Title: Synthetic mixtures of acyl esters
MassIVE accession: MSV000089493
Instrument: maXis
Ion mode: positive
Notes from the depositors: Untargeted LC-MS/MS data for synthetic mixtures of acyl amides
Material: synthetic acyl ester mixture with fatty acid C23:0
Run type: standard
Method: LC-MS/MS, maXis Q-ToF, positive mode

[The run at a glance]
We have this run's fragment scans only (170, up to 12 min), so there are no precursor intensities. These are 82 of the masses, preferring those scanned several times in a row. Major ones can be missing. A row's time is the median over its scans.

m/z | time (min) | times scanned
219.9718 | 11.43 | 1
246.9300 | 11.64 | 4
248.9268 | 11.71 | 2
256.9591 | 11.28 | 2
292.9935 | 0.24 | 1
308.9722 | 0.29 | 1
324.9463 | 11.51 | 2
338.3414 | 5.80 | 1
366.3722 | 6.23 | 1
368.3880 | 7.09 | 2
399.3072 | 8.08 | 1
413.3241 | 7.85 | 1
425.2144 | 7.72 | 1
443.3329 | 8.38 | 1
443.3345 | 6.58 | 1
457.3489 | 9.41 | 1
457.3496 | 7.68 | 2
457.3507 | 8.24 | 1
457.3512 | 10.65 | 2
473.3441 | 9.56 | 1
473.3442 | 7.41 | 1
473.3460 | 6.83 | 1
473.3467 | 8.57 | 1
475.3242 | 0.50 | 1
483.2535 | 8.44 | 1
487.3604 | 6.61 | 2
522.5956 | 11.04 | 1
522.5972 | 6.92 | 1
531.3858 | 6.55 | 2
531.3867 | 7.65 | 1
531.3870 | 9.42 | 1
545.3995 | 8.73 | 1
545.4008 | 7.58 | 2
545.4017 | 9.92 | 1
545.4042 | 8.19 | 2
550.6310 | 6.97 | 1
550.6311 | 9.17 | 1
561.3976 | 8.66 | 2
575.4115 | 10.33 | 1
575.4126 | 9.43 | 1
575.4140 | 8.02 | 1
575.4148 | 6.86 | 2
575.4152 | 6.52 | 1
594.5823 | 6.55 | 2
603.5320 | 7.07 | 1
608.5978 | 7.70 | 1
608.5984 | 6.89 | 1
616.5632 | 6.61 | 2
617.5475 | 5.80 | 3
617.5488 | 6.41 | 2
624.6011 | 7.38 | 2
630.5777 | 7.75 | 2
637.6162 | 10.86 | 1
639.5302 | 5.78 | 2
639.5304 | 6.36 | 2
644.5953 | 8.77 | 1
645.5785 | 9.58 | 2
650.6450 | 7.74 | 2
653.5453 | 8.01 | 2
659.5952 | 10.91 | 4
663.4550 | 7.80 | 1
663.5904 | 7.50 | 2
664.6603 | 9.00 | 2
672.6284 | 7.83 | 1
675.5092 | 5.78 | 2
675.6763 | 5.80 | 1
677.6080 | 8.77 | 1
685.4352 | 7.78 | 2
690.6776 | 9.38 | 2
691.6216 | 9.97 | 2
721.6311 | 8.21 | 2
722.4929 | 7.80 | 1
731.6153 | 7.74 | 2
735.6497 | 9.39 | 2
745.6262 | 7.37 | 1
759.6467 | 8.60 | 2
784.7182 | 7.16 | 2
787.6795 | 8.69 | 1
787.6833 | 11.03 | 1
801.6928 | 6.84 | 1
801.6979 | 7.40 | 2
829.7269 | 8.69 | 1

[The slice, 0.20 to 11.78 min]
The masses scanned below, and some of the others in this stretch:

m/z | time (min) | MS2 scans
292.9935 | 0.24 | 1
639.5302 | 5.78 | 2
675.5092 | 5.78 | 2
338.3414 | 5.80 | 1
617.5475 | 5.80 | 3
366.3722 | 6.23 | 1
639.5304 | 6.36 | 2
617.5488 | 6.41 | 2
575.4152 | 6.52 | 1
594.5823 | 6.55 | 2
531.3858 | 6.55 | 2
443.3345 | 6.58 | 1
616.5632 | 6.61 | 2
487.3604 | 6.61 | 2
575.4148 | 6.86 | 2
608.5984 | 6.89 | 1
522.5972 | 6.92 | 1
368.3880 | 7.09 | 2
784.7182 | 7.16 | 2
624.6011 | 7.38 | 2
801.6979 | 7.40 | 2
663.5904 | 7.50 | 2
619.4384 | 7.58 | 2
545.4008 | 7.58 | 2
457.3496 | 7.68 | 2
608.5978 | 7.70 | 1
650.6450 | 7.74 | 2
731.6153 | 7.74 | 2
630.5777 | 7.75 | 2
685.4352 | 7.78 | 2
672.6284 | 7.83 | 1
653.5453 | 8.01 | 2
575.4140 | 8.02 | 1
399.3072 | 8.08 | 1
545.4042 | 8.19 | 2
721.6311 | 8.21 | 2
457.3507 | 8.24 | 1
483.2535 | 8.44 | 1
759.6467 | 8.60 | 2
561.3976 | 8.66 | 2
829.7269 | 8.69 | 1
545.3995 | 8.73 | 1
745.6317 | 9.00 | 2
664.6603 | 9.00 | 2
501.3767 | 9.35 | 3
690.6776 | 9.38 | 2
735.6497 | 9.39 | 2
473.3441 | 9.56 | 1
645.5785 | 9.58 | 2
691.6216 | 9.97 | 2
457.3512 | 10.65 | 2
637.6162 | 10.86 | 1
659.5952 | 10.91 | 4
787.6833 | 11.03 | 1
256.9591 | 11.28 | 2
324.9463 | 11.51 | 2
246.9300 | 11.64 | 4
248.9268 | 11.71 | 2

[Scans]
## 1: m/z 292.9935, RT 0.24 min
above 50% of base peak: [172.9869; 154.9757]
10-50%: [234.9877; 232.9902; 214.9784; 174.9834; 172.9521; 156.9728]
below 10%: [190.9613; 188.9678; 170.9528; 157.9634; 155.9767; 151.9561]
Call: Reads as inorganic or metal-containing ion. Estimated probability 0.80.

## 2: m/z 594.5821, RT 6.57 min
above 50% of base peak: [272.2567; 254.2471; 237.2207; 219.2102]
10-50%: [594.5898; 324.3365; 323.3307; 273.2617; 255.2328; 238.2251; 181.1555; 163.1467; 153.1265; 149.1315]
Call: Best ion formula, uncertain: C38H76NO3+. Estimated probability 0.76.
Fragment ions: m/z 149.1315 C11H17+ | m/z 153.1265 C10H17O+ | m/z 219.2102 C16H27+ | m/z 237.2207 C16H29O+ | m/z 254.2471 C16H32NO+ | m/z 272.2567 C16H34NO2+ | m/z 323.3307 C22H43O+

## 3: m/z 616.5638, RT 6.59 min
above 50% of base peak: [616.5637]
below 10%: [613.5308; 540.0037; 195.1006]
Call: Best ion formula, uncertain: C38H75NNaO3+. This ion alone may not settle the call.

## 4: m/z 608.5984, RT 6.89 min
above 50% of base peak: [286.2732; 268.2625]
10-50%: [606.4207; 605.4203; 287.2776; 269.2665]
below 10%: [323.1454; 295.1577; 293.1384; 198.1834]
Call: Best ion formula, uncertain: C39H78NO3+. Estimated probability 0.84.
Fragment ions: m/z 268.2625 C17H34NO+ | m/z 286.2732 C17H36NO2+

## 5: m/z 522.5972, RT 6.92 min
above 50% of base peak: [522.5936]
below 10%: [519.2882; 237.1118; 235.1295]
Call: The ion is C36H76N+.

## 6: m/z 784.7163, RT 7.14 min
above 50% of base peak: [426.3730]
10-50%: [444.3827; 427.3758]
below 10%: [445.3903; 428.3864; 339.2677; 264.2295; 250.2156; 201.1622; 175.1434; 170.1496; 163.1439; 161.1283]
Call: Best ion formula, uncertain: C51H94NO4+. Estimated probability 0.69.
Possible structures for C51H93NO4 [M+H]+ (probability): 0.11 CCCCCCCCCCCCCCCCCCCCCC(=O)OC1CCC2(C)C(C1)CC(O)C1C2CCC2(C)C(C(C)CCC(=O)NCCC(C)C)CCC12 (in silico) | 0.89 not listed
Fragment ions: m/z 250.2156 C16H28NO+ | m/z 339.2677 C24H35O+ | m/z 426.3730 C29H48NO+ | m/z 428.3864 C29H50NO+ | m/z 444.3827 C29H50NO2+

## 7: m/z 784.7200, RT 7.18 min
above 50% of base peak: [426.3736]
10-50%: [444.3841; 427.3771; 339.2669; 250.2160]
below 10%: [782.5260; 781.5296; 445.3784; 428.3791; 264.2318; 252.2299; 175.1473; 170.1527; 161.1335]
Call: Best ion formula, uncertain: C51H94NO4+. Estimated probability 0.69.
Possible structures for C51H93NO4 [M+H]+ (probability): 0.11 CCCCCCCCCCCCCCCCCCCCCC(=O)OC1CCC2(C)C(C1)CC(O)C1C2CCC2(C)C(C(C)CCC(=O)NCCC(C)C)CCC12 (in silico) | 0.89 not listed
Fragment ions: m/z 170.1527 C10H20NO+ | m/z 175.1473 C13H19+ | m/z 250.2160 C16H28NO+ | m/z 264.2318 C17H30NO+ | m/z 339.2669 C24H35O+ | m/z 426.3736 C29H48NO+ | m/z 444.3841 C29H50NO2+

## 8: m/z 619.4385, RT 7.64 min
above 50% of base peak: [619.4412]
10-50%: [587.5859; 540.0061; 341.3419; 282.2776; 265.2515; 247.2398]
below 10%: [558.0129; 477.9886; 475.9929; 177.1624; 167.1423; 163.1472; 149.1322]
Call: Small ions: 163.1472 C12H19+, 149.1322 C11H17+.

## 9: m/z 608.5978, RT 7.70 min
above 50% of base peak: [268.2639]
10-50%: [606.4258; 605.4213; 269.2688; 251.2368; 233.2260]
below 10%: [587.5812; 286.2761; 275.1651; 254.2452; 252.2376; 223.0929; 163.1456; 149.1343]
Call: Best ion formula, uncertain: C39H78NO3+. Estimated probability 0.79.
Fragment ions: m/z 233.2260 C17H29+ | m/z 251.2368 C17H31O+ | m/z 268.2639 C17H34NO+

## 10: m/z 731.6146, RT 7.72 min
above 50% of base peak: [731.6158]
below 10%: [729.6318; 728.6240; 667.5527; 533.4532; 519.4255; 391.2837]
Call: Best ion formula, uncertain: C44H84NaO6+. This scan alone may not settle the call.

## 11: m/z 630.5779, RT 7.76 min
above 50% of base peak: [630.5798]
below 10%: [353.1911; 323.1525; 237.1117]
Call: Best ion formula, uncertain: C39H77NNaO3+. This ion alone may not settle the call.

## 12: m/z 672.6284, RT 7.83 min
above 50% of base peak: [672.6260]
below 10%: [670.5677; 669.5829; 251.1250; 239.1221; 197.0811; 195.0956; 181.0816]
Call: The ion is C42H83NNaO3+. This ion alone may not settle the call.

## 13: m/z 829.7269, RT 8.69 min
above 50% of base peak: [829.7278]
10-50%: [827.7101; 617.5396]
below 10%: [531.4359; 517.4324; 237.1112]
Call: Best ion formula, uncertain: C53H97O6+.

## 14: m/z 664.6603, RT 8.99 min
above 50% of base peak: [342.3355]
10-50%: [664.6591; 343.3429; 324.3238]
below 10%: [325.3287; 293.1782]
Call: Ion C43H86NO3+, likely [M+H]+ of C43H85NO3; structure open. Estimated probability 0.82. Class: Sphingolipids.
Fragment ions: m/z 342.3355 C21H44NO2+ | m/z 664.6591 precursor

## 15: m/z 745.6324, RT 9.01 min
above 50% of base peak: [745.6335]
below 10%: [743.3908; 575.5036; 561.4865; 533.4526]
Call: Best ion formula, uncertain: C47H85O6+. This scan alone may not settle the call.

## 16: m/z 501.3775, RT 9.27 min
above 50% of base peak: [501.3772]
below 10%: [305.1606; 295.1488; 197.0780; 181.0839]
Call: Best ion formula, uncertain: C26H54NaO7+.

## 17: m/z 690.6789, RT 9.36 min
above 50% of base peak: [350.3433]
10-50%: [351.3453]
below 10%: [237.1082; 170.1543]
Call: Best ion formula, uncertain: C45H88NO3+. This scan alone may not settle the call.

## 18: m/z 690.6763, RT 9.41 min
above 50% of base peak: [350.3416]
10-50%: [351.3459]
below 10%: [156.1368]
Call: Probably Cer 45:2;O2, C45H87NO3, as [M+H]+. Estimated probability 0.73.
Fragment ions: m/z 350.3416 C23H44NO+

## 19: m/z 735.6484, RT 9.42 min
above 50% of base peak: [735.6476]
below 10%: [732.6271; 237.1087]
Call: Best ion formula, uncertain: C46H87O6+. This ion alone may not settle the call.

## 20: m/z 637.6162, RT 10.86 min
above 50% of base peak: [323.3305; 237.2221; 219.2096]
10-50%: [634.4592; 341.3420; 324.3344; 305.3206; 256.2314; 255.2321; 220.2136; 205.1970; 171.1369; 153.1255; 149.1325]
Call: Small ions: 149.1325 C11H17+.

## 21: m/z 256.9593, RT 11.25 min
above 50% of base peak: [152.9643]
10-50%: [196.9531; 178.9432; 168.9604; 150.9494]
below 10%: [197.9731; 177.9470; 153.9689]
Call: Reads as inorganic or metal-containing ion. Estimated probability 0.80.

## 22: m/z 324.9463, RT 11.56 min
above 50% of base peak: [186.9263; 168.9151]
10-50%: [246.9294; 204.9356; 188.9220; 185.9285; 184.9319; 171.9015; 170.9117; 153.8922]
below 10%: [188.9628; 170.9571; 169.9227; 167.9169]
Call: Reads as inorganic or metal-containing ion. Estimated probability 0.80.

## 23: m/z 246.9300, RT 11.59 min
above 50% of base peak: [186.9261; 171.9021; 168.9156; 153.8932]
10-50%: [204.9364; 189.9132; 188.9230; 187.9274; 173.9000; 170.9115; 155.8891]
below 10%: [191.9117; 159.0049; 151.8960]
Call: Reads as inorganic or metal-containing ion. Estimated probability 0.80.

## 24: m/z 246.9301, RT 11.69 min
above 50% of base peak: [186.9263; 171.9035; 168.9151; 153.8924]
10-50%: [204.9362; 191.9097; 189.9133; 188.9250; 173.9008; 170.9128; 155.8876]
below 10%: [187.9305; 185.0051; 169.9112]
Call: Reads as inorganic or metal-containing ion. Estimated probability 0.80.

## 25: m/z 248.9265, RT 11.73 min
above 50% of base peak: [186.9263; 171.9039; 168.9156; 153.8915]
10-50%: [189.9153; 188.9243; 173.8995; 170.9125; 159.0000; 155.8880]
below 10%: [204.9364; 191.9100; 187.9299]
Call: Reads as inorganic or metal-containing ion. Estimated probability 0.80.

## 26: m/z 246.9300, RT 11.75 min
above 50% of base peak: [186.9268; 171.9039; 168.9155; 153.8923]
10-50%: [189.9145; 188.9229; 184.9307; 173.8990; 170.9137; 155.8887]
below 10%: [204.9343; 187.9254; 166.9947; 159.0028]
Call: Reads as inorganic or metal-containing ion. Estimated probability 0.80.

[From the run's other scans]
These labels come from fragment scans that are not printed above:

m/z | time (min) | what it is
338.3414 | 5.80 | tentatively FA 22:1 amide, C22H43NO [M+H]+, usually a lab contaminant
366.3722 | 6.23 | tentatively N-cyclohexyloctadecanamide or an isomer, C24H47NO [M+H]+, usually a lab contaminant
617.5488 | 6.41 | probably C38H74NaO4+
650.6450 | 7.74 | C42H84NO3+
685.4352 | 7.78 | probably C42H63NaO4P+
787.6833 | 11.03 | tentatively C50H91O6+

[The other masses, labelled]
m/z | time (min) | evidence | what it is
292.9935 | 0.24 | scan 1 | probably an inorganic or metal-containing ion
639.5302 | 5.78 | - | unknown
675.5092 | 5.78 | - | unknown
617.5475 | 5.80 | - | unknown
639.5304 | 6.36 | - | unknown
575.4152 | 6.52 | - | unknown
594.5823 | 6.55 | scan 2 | tentatively C38H76NO3+
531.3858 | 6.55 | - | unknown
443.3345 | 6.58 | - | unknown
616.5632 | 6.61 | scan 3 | tentatively C38H75NNaO3+
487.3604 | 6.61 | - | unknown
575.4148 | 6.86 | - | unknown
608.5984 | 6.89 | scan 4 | tentatively C39H78NO3+
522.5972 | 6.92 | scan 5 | probably C36H76N+
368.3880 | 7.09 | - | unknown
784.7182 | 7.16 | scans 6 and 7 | tentatively C51H94NO4+
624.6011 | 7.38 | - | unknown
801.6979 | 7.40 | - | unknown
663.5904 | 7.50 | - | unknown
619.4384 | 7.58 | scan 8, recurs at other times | unknown (perhaps background, or a peak's tail)
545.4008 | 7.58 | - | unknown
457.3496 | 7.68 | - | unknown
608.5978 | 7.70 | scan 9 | tentatively C39H78NO3+
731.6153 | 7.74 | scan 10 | tentatively C44H84NaO6+
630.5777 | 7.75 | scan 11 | tentatively C39H77NNaO3+
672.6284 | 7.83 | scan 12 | probably C42H83NNaO3+
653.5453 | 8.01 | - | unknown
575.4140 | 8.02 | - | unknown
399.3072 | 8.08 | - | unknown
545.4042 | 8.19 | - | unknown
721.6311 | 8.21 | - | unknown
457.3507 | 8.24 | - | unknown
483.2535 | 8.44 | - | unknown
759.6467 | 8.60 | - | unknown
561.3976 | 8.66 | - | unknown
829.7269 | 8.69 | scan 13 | tentatively C53H97O6+
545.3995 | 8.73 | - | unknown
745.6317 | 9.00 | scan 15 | tentatively C47H85O6+
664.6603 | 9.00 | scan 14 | probably C43H85NO3 [M+H]+
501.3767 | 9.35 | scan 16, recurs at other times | tentatively C26H54NaO7+ (perhaps background, or a peak's tail)
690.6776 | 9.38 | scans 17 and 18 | likely Cer 45:2;O2, C45H87NO3 [M+H]+
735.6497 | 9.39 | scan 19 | tentatively C46H87O6+
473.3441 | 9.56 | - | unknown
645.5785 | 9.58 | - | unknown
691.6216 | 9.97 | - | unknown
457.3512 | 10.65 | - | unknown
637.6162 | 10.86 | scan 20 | unknown
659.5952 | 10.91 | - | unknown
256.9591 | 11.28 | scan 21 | probably an inorganic or metal-containing ion
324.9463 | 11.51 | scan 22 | probably an inorganic or metal-containing ion
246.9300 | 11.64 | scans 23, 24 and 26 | probably an inorganic or metal-containing ion
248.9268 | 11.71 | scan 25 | probably an inorganic or metal-containing ion